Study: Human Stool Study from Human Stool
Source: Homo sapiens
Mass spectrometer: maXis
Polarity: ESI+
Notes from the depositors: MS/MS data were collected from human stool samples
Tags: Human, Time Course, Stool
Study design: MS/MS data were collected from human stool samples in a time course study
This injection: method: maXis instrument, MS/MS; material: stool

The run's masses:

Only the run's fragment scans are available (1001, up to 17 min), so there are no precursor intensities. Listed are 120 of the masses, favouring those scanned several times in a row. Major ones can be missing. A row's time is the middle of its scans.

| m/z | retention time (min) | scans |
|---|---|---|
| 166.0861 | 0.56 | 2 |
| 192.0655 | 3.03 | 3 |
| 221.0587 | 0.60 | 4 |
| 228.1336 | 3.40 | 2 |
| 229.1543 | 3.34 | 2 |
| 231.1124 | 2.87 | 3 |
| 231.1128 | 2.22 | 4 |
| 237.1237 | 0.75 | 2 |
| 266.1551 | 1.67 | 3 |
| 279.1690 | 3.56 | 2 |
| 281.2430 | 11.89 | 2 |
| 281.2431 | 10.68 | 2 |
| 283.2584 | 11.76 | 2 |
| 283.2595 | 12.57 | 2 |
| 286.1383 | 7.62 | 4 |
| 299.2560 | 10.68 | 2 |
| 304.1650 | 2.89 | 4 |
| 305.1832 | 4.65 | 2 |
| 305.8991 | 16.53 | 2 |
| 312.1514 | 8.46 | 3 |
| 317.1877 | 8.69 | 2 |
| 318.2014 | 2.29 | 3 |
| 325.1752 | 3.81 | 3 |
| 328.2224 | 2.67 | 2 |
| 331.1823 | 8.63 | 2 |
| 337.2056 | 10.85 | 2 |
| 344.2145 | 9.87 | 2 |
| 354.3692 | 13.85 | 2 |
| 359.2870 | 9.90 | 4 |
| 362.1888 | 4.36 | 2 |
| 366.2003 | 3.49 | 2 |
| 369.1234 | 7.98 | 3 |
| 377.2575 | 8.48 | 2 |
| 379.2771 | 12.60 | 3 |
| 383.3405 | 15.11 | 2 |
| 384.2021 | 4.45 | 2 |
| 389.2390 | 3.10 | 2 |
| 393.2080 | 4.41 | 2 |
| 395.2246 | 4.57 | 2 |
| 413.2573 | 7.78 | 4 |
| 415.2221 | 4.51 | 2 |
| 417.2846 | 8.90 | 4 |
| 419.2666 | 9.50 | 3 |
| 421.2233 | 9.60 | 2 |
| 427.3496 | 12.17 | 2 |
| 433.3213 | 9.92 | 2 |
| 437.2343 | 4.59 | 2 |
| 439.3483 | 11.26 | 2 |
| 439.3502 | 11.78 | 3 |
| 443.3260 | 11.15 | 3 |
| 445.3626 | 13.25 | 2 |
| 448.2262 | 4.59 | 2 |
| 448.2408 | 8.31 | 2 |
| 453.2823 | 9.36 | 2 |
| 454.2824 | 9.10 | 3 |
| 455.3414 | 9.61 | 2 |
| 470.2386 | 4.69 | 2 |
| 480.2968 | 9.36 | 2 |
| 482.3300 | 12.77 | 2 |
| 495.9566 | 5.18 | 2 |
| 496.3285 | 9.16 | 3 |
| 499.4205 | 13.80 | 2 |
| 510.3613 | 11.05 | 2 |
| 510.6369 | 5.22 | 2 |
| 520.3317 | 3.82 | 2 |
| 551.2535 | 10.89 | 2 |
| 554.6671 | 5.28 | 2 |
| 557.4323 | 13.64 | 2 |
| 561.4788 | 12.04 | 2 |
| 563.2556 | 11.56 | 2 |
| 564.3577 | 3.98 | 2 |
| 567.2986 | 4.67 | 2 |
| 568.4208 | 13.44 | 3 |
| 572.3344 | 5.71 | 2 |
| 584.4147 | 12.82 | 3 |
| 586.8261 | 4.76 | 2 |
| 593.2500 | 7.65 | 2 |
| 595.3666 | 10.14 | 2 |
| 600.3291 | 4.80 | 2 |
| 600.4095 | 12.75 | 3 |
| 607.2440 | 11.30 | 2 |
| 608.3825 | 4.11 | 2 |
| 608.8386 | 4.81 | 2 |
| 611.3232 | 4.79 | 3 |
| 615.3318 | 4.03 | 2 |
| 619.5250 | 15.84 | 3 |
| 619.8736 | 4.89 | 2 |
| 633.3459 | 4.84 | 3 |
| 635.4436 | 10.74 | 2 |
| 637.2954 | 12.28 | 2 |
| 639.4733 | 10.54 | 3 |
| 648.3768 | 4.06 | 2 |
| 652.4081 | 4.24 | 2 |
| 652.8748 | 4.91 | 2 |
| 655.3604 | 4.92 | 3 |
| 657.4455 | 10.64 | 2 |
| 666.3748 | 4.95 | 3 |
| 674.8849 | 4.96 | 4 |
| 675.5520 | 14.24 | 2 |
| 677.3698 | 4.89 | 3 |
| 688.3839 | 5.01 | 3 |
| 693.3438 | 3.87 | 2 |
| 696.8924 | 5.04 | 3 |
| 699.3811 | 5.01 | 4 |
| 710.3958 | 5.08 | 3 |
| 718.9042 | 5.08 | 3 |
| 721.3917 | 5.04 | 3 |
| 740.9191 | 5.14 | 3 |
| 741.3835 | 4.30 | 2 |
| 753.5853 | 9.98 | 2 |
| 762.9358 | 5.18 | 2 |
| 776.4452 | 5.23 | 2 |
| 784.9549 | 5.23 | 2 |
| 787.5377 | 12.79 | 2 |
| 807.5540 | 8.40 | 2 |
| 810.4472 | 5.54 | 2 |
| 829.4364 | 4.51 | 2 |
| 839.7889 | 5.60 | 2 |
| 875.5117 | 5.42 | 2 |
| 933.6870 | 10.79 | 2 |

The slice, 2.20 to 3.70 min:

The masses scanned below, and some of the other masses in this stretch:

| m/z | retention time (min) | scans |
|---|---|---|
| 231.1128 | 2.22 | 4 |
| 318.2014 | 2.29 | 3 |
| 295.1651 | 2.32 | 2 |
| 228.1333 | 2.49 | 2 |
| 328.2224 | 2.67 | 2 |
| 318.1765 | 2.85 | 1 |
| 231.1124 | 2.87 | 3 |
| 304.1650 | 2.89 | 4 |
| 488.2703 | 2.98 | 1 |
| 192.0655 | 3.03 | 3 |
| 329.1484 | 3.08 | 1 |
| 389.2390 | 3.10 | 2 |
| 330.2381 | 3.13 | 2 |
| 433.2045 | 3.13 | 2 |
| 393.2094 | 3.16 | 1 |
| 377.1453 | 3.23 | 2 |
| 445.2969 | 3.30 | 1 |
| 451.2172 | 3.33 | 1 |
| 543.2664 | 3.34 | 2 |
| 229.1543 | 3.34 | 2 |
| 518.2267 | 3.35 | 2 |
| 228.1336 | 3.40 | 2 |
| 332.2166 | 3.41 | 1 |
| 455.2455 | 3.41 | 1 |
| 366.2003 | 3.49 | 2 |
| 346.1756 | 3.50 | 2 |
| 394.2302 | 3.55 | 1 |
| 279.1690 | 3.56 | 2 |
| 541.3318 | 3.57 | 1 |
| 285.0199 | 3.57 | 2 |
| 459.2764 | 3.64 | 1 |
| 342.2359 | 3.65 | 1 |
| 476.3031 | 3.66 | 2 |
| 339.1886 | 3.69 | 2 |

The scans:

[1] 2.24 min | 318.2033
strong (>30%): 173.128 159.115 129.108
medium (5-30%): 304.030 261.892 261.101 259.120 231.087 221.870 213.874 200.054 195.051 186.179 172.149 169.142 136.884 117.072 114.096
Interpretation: Ion formula probably C14H28N3O5+. This scan alone may not settle the call. Much of the strong signal is not assigned to this ion.

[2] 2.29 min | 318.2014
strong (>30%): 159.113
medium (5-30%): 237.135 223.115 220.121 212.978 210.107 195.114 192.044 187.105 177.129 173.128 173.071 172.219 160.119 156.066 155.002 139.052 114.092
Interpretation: Ion formula probably C14H28N3O5+. This scan alone may not settle the call. Confidence 0.84.
Possible structures for C14H27N3O5 [M+H]+ (probability):
  Ser-Val-Leu, CC(C)CC(NC(=O)C(NC(=O)C(N)CO)C(C)C)C(=O)O, p=0.05
  Val-Ser-Ile, CCC(C)C(NC(=O)C(CO)NC(=O)C(N)C(C)C)C(=O)O, p=0.05
  Ser-Val-Ile, CCC(C)C(NC(=O)C(NC(=O)C(N)CO)C(C)C)C(=O)O, p=0.04
  none of these, p=0.86
Fragment ions:
  210.107 C6H16N3O5+
  177.129 C12H17O+
  173.128 C8H17N2O2+
  173.071 C10H9N2O+
  159.113 C7H15N2O2+
  156.066 C7H10NO3+
  139.052 C11H7+
  114.092 C6H12NO+

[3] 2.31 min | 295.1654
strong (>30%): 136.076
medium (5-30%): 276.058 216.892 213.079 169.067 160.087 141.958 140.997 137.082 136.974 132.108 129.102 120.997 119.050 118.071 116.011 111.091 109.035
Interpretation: Tentatively H-Tyr-Leu-OH, CC(C)CC(NC(=O)C(N)Cc1ccc(O)cc1)C(=O)O or a related isomer (C15H22N2O4, [M+H]+). Confidence 0.69. Likely class: Carboxylic acids and derivatives.
Possible structures for C15H22N2O4 [M+H]+ (probability):
  H-Tyr-Leu-OH, CC(C)CC(NC(=O)C(N)Cc1ccc(O)cc1)C(=O)O, p=0.14
  CC(C)CC(NC(=O)C(N)Cc1cccc(O)c1)C(=O)O (in silico), p=0.04
  none of these, p=0.82
Fragment ions:
  136.076 C8H10NO+
  129.102 C6H13N2O+
  119.050 C8H7O+
  111.091 C6H11N2+

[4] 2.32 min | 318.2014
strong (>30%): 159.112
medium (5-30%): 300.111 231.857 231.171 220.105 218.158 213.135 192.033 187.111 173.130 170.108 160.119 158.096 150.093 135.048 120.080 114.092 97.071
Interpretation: Ion formula probably C14H28N3O5+. This scan alone may not settle the call. Confidence 0.86.
Possible structures for C14H27N3O5 [M+H]+ (probability):
  Ser-Val-Leu, CC(C)CC(NC(=O)C(NC(=O)C(N)CO)C(C)C)C(=O)O, p=0.12
  Ser-Val-Ile, CCC(C)C(NC(=O)C(NC(=O)C(N)CO)C(C)C)C(=O)O, p=0.10
  CC(C)CC(NC(=O)C(NC(=O)C(O)CN)C(C)C)C(=O)O, p=0.03
  none of these, p=0.75
Fragment ions:
  231.171 C11H23N2O3+
  187.111 C13H15O+
  173.130 C8H17N2O2+
  159.112 C7H15N2O2+
  158.096 C11H12N+
  150.093 C9H12NO+
  120.080 C8H10N+
  114.092 C6H12NO+

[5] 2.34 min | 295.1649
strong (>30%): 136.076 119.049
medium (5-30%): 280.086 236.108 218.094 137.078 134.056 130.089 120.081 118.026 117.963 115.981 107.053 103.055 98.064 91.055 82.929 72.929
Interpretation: Ion C15H23N2O4+, likely [M+H]+ of C15H22N2O4; structure open. Confidence 0.82. Likely class: Carboxylic acids and derivatives.
Fragment ions:
  136.076 C8H10NO+
  120.081 C8H10N+
  119.049 C8H7O+
  103.055 C8H7+
  91.055 C7H7+

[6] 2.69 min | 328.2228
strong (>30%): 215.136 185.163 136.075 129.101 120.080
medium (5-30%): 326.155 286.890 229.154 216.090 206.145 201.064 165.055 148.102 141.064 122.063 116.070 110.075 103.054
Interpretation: Small ions: 116.070 C5H10NO2+. Candidate ion formulas, none certain: C16H30N3O4+ 0.11. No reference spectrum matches.

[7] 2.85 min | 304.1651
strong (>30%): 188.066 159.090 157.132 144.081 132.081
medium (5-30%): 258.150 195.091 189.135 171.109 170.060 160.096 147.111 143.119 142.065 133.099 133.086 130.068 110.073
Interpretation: Ion C16H22N3O3+, likely [M+H]+ of C16H21N3O3; structure open. This scan alone may not settle the call. Confidence 0.73.
Possible structures for C16H21N3O3 [M+H]+ (probability):
  tryptophylvaline, CC(C)C(NC(=O)C(N)Cc1c[nH]c2ccccc12)C(=O)O, p=0.11
  Val-trp, CC(C)C(N)C(=O)NC(Cc1c[nH]c2ccccc12)C(=O)O, p=0.07
  2-(2-aminopentanoylamino)-3-(1H-indol-3-yl)propanoic acid, CCCC(N)C(=O)NC(Cc1c[nH]c2ccccc12)C(=O)O, p=0.06
  none of these, p=0.76
Fragment ions:
  195.091 C13H11N2+
  170.060 C11H8NO+
  159.090 C10H11N2+
  157.132 C8H17N2O+
  144.081 C10H10N+
  143.119 C7H15N2O+
  142.065 C10H8N+
  133.099 C5H13N2O2+
  132.081 C9H10N+

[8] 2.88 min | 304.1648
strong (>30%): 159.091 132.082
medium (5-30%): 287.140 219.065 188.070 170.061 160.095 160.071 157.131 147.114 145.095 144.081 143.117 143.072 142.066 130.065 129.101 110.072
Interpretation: Ion formula probably C16H22N3O3+. Confidence 0.58. Likely class: Carboxylic acids and derivatives.
Fragment ions:
  287.140 C16H19N2O3+
  188.070 C11H10NO2+
  170.061 C11H8NO+
  160.071 C5H10N3O3+
  159.091 C10H11N2+
  147.114 C6H15N2O2+
  144.081 C10H10N+
  143.117 C7H15N2O+
  143.072 C7H11O3+
  142.066 C10H8N+
  132.082 C9H10N+
  130.065 C9H8N+
  129.101 C6H13N2O+
  110.072 C5H8N3+

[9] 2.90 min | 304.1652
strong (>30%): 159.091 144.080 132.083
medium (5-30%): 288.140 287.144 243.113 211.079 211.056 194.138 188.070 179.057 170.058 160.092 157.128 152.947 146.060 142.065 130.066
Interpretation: Ion C16H22N3O3+, likely [M+H]+ of C16H21N3O3; structure open. Confidence 0.85. Likely class: Carboxylic acids and derivatives.
Fragment ions:
  243.113 C14H15N2O2+
  188.070 C11H10NO2+
  170.058 C11H8NO+
  159.091 C10H11N2+
  146.060 C9H8NO+
  144.080 C10H10N+
  142.065 C10H8N+
  132.083 C9H10N+
  130.066 C9H8N+

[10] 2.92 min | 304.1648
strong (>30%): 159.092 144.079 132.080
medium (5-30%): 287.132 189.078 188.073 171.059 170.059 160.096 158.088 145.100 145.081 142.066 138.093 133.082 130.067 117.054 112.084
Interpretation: Tentatively Val-trp, CC(C)C(N)C(=O)NC(Cc1c[nH]c2ccccc12)C(=O)O or a related isomer (C16H21N3O3, [M+H]+). Confidence 0.58. Likely class: Carboxylic acids and derivatives.
Fragment ions:
  188.073 C11H10NO2+
  170.059 C11H8NO+
  159.092 C10H11N2+
  145.100 C11H13+
  144.079 C10H10N+
  142.066 C10H8N+
  138.093 C8H12NO+
  132.080 C9H10N+
  130.067 C9H8N+
  117.054 C5H9O3+

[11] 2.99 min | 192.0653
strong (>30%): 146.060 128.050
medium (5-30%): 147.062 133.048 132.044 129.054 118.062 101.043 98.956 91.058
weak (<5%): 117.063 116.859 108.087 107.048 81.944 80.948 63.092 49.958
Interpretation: [M+H]+ of C10H9NO3, probably (2-oxo-2,3-dihydro-1H-indol-3-yl)acetic acid, O=C(O)CC1C(O)=Nc2ccccc21. Confidence 0.82. Likely class: Indoles and derivatives. This scan alone may not settle the call.
Possible structures for C10H9NO3 [M+H]+ (probability):
  (2-oxo-2,3-dihydro-1H-indol-3-yl)acetic acid, O=C(O)CC1C(O)=Nc2ccccc21, p=0.82
  none of these, p=0.18
Fragment ions:
  146.060 C9H8NO+
  132.044 C8H6NO+ (*C1C(O)=Nc2ccccc21)
  128.050 C9H6N+

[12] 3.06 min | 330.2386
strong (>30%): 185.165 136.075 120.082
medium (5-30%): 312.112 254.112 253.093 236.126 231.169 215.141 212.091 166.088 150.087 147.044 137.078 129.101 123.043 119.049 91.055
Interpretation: Ion formula probably C16H32N3O4+. This scan alone may not settle the call. Confidence 0.72.
Possible structures for C16H31N3O4 [M+H]+ (probability):
  Val-Val-Ile, CCC(C)C(NC(=O)C(NC(=O)C(N)C(C)C)C(C)C)C(=O)O, p=0.14
  none of these, p=0.86
Fragment ions:
  231.169 C11H23N2O3+
  185.165 C10H21N2O+
  166.088 C9H12NO2+
  150.087 C4H12N3O3+
  147.044 C9H7O2+
  136.075 C8H10NO+
  129.101 C6H13N2O+
  120.082 C8H10N+
  119.049 C8H7O+
  91.055 C7H7+

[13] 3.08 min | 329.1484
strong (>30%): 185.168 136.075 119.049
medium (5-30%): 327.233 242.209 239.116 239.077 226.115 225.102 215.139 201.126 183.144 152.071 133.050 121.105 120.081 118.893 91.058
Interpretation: Ion formula probably C18H21N2O4+.

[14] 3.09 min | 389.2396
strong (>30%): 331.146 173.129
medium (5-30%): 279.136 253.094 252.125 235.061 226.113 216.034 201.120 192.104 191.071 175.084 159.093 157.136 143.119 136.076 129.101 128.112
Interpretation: No formula scored well. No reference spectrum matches.

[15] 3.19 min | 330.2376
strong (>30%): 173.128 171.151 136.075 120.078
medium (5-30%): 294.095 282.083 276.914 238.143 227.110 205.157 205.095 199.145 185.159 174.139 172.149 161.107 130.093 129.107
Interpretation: Ion formula probably C16H32N3O4+. This scan alone may not settle the call. Confidence 0.74.
Possible structures for C16H31N3O4 [M+H]+ (probability):
  Val-Val-Ile, CCC(C)C(NC(=O)C(NC(=O)C(N)C(C)C)C(C)C)C(=O)O, p=0.14
  none of these, p=0.86
Fragment ions:
  238.143 C13H20NO3+
  205.157 C14H21O+
  199.145 C10H19N2O2+
  173.128 C8H17N2O2+
  171.151 C9H19N2O+
  161.107 C10H13N2+
  136.075 C8H10NO+

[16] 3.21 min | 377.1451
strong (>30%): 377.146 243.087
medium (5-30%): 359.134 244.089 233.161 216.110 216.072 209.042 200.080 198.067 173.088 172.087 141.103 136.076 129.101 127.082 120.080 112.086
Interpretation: [M+H]+ of C17H20N4O6, probably Riboflavin, Cc1cc2nc3c(=O)[nH]c(=O)nc-3n(CC(O)C(O)C(O)CO)c2cc1C. Confidence 0.74. Likely class: Pteridines and derivatives.
Possible structures for C17H20N4O6 [M+H]+ (probability):
  Riboflavin, Cc1cc2nc3c(=O)[nH]c(=O)nc-3n(CC(O)C(O)C(O)CO)c2cc1C, p=0.74
  Cc1cc2nc(-c3nnco3)c(=O)n(CC(O)C(O)C(O)CO)c2cc1C, p=0.06
  Cc1cc2nc3[nH]c(=O)n(CC(O)C(O)C(O)CO)c(=O)c3nc2cc1C, p=0.06
  Cc1cccc2c1nc1c(=O)n(C)c(=O)nc-1n2CC(O)C(O)C(O)CO, p=0.04
  none of these, p=0.10
Fragment ions:
  377.146 C17H21N4O6+ (precursor)
  359.134 C17H19N4O5+
  200.080 C11H10N3O+
  198.067 C11H8N3O+
  172.087 C10H10N3+
  141.103 C7H13N2O+
  136.076 C8H10NO+
  129.101 C6H13N2O+
  120.080 C8H10N+
  112.086 C5H10N3+

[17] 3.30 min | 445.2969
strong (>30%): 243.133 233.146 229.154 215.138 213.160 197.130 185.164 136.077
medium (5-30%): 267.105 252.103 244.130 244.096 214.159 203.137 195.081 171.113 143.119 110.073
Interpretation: Ion C21H41N4O6+, likely [M+H]+ of C21H40N4O6; structure open. This scan alone may not settle the call. Confidence 0.70.
Fragment ions:
  244.130 C10H18N3O4+
  244.096 C14H14NO3+
  229.154 C11H21N2O3+
  215.138 C10H19N2O3+
  214.159 C15H20N+
  213.160 C11H21N2O2+
  197.130 C10H17N2O2+
  195.081 C14H11O+
  185.164 C10H21N2O+
  171.113 C8H15N2O2+
  143.119 C7H15N2O+
  136.077 C8H10NO+

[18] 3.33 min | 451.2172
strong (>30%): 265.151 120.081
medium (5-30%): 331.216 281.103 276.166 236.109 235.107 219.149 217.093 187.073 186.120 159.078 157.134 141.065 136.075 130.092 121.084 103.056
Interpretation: Ion formula probably C21H31N4O7+. Confidence 0.54.
Fragment ions:
  331.216 C18H27N4O2+
  281.103 C14H17O6+
  265.151 C9H21N4O5+
  236.109 C16H14NO+
  235.107 C12H15N2O3+
  219.149 C13H19N2O+
  217.093 C7H13N4O4+
  187.073 C7H11N2O4+
  157.134 C8H17N2O+
  141.065 C6H9N2O2+
  136.075 C8H10NO+
  120.081 C8H10N+
  103.056 C8H7+

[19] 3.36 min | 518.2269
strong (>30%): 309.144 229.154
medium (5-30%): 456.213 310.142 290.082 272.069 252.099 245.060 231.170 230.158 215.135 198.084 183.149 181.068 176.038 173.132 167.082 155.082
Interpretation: No formula scored well. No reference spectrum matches.

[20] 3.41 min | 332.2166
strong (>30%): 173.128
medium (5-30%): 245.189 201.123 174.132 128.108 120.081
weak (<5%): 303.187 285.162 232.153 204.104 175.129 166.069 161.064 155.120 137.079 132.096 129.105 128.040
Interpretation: Ion C15H30N3O5+, likely [M+H]+ of C15H29N3O5; structure open. Confidence 0.92. Likely class: Carboxylic acids and derivatives.
Fragment ions:
  201.123 C9H17N2O3+
  173.128 C8H17N2O2+
  128.108 C7H14NO+
  120.081 C8H10N+

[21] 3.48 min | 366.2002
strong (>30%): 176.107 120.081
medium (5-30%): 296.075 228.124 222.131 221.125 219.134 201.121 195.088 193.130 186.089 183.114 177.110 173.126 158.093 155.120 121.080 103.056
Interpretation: Ion formula probably C18H28N3O5+. Confidence 0.56.
Possible structures for C18H27N3O5 [M+H]+ (probability):
  Phe-Ser-Ile, CCC(C)C(NC(=O)C(CO)NC(=O)C(N)Cc1ccccc1)C(=O)O, p=0.14
  Phe-Thr-Val, CC(C)C(NC(=O)C(NC(=O)C(N)Cc1ccccc1)C(C)O)C(=O)O, p=0.04
  Phe-Ser-Leu, CC(C)CC(NC(=O)C(CO)NC(=O)C(N)Cc1ccccc1)C(=O)O, p=0.04
  none of these, p=0.78
Fragment ions:
  228.124 C11H18NO4+
  222.131 C9H20NO5+
  219.134 C9H19N2O4+
  201.121 C9H17N2O3+
  183.114 C9H15N2O2+
  176.107 C11H14NO+
  158.093 C6H12N3O2+
  120.081 C8H10N+
  103.056 C8H7+

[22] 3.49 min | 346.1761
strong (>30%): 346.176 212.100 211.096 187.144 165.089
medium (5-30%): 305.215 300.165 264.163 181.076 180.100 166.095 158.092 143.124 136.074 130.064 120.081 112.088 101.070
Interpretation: Ion formula probably C21H25NNaO2+. This ion alone may not settle the call. Confidence 0.61.
Fragment ions:
  346.176 C21H25NNaO2+ (precursor)
  165.089 C8H14NaO2+
  158.092 C9H13NNa+
  120.081 C8H10N+

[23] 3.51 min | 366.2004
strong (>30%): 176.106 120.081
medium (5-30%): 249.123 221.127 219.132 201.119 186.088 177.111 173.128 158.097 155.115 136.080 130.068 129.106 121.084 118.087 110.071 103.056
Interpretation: Ion formula probably C18H28N3O5+. Confidence 0.56.
Possible structures for C18H27N3O5 [M+H]+ (probability):
  Phe-Ser-Ile, CCC(C)C(NC(=O)C(CO)NC(=O)C(N)Cc1ccccc1)C(=O)O, p=0.13
  Phe-Thr-Val, CC(C)C(NC(=O)C(NC(=O)C(N)Cc1ccccc1)C(C)O)C(=O)O, p=0.08
  Thr-Phe-Val, CC(C)C(NC(=O)C(Cc1ccccc1)NC(=O)C(N)C(C)O)C(=O)O, p=0.04
  none of these, p=0.75
Fragment ions:
  249.123 C13H17N2O3+
  221.127 C12H17N2O2+
  219.132 C9H19N2O4+
  186.088 C7H12N3O3+
  176.106 C11H14NO+
  173.128 C8H17N2O2+
  158.097 C11H12N+
  120.081 C8H10N+
  118.087 C5H12NO2+
  110.071 C5H8N3+
  103.056 C8H7+

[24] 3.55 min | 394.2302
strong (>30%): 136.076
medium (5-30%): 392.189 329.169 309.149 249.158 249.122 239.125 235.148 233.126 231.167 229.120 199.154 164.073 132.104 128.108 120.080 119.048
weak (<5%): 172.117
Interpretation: Ion C20H32N3O5+, likely [M+H]+ of C20H31N3O5; structure open. This scan alone may not settle the call. Confidence 0.87.
Possible structures for C20H31N3O5 [M+H]+ (probability):
  Tyr-Val-Leu, CC(C)CC(NC(=O)C(NC(=O)C(N)Cc1ccc(O)cc1)C(C)C)C(=O)O, p=0.05
  Val-Tyr-Ile, CCC(C)C(NC(=O)C(Cc1ccc(O)cc1)NC(=O)C(N)C(C)C)C(=O)O, p=0.04
  Val-Tyr-Leu, CC(C)CC(NC(=O)C(Cc1ccc(O)cc1)NC(=O)C(N)C(C)C)C(=O)O, p=0.04
  Tyr-Leu-Val, CC(C)CC(NC(=O)C(N)Cc1ccc(O)cc1)C(=O)NC(C(=O)O)C(C)C, p=0.03
  Tyr-Val-Ile, CCC(C)C(NC(=O)C(NC(=O)C(N)Cc1ccc(O)cc1)C(C)C)C(=O)O, p=0.03
  none of these, p=0.81
Fragment ions:
  249.158 C14H21N2O2+
  249.122 C13H17N2O3+
  235.148 C18H19+
  229.120 C10H17N2O4+
  164.073 C9H10NO2+
  136.076 C8H10NO+
  132.104 C6H14NO2+
  128.108 C7H14NO+
  120.080 C8H10N+

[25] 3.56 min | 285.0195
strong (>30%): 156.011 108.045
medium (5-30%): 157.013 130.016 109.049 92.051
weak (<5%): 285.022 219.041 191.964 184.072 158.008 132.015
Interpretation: [M+H]+ of C10H9ClN4O2S, probably Sulfachloropyridazine, Nc1ccc(S(=O)(=O)Nc2ccc(Cl)nn2)cc1. Confidence 0.88. Likely class: Benzene and substituted derivatives.
Possible structures for C10H9ClN4O2S [M+H]+ (probability):
  Sulfachloropyridazine, Nc1ccc(S(=O)(=O)Nc2ccc(Cl)nn2)cc1, p=0.88
  Sulfaclozine, Nc1ccc(S(=O)(=O)Nc2cncc(Cl)n2)cc1, p=0.04
  none of these, p=0.08
Fragment ions:
  285.022 C10H10ClN4O2S+ (precursor)
  156.011 C6H6NO2S+ (*S(=O)(=O)c1ccc(N)cc1)
  130.016 C4H5ClN3+ (*Nc1ccc(Cl)nn1)
  108.045 C6H6NO+
  92.051 C6H6N+ (*c1ccc(N)cc1)

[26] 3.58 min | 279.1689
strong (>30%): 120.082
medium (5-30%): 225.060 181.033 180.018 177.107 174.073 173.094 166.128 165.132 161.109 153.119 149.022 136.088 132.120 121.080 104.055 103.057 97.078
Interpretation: Ion C15H23N2O3+, likely [M+H]+ of C15H22N2O3; structure open. This scan alone may not settle the call. Confidence 0.76.
Fragment ions:
  173.094 C7H13N2O3+
  161.109 C10H13N2+
  149.022 C8H5O3+
  120.082 C8H10N+
  97.078 C5H9N2+

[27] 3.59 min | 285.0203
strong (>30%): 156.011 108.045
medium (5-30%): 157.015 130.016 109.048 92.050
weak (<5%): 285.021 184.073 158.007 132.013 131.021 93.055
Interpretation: [M+H]+ of C10H9ClN4O2S, probably Sulfachloropyridazine, Nc1ccc(S(=O)(=O)Nc2ccc(Cl)nn2)cc1. Confidence 0.90. Likely class: Benzene and substituted derivatives.
Possible structures for C10H9ClN4O2S [M+H]+ (probability):
  Sulfachloropyridazine, Nc1ccc(S(=O)(=O)Nc2ccc(Cl)nn2)cc1, p=0.90
  Sulfaclozine, Nc1ccc(S(=O)(=O)Nc2cncc(Cl)n2)cc1, p=0.04
  none of these, p=0.06
Fragment ions:
  285.021 C10H10ClN4O2S+ (precursor)
  156.011 C6H6NO2S+ (*S(=O)(=O)c1ccc(N)cc1)
  132.013 C4H6NO2S+
  130.016 C4H5ClN3+ (*Nc1ccc(Cl)nn1)
  108.045 C6H6NO+
  92.050 C6H6N+ (*c1ccc(N)cc1)

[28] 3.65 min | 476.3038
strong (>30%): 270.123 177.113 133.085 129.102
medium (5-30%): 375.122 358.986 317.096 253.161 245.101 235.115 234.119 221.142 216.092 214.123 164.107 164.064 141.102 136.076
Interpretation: Ion formula probably C20H46NO11+. This scan alone may not settle the call. Much of the strong signal is not assigned to this ion.

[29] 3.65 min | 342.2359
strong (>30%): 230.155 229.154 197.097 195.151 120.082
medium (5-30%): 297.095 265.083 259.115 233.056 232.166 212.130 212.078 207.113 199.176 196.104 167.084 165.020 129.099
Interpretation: Composition C17H32N3O4+; not identified further. This scan alone may not settle the call.

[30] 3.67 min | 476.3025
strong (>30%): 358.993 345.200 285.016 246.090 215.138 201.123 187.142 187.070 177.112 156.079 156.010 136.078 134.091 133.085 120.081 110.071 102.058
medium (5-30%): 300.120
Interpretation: Ion formula probably C20H46NO11+. This scan alone may not settle the call. Much of the strong signal is not assigned to this ion.

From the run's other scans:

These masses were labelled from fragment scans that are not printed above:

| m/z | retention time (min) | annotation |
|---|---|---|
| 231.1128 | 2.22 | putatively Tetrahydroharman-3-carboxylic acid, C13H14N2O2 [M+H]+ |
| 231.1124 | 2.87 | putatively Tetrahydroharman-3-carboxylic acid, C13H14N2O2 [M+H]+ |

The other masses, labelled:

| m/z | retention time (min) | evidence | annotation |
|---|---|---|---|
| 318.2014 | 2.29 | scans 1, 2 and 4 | tentatively C14H28N3O5+ (the spectrum may be mixed) |
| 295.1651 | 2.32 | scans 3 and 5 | tentatively H-Tyr-Leu-OH or an isomer, C15H22N2O4 [M+H]+ |
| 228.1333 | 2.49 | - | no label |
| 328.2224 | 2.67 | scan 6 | no label |
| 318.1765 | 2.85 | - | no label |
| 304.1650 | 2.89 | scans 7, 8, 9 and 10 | tentatively Val-trp or an isomer, C16H21N3O3 [M+H]+ |
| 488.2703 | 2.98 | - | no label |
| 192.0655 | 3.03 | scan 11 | likely (2-oxo-2,3-dihydro-1H-indol-3-yl)acetic acid, C10H9NO3 [M+H]+ |
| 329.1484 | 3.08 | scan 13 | tentatively C18H21N2O4+ |
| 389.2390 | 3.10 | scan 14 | no label |
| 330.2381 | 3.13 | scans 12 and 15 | tentatively C16H32N3O4+ |
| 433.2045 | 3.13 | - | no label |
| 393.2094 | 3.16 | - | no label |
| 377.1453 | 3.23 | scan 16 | likely Riboflavin, C17H20N4O6 [M+H]+ |
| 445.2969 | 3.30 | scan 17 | probably C21H40N4O6 [M+H]+ |
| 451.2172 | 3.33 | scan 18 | tentatively C21H31N4O7+ |
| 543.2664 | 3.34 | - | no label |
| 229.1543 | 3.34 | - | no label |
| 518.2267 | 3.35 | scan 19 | no label |
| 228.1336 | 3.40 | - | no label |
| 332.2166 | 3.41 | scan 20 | probably C15H29N3O5 [M+H]+ |
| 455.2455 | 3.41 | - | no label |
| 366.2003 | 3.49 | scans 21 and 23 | tentatively C18H28N3O5+ |
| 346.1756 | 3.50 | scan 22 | tentatively C21H25NNaO2+ |
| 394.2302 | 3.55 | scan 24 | probably C20H31N3O5 [M+H]+ |
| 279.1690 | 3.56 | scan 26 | probably C15H22N2O3 [M+H]+ |
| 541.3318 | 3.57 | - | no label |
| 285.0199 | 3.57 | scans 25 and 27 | likely Sulfachloropyridazine, C10H9ClN4O2S [M+H]+, often an added standard |
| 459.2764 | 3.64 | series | likely a PEG-type polymer or detergent, in a series 44.026 Da apart in neutral mass |
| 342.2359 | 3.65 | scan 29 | probably C17H32N3O4+ |
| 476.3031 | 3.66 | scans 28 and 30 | tentatively C20H46NO11+ (the spectrum may be mixed), in a PEG-type series, so probably a contaminant |
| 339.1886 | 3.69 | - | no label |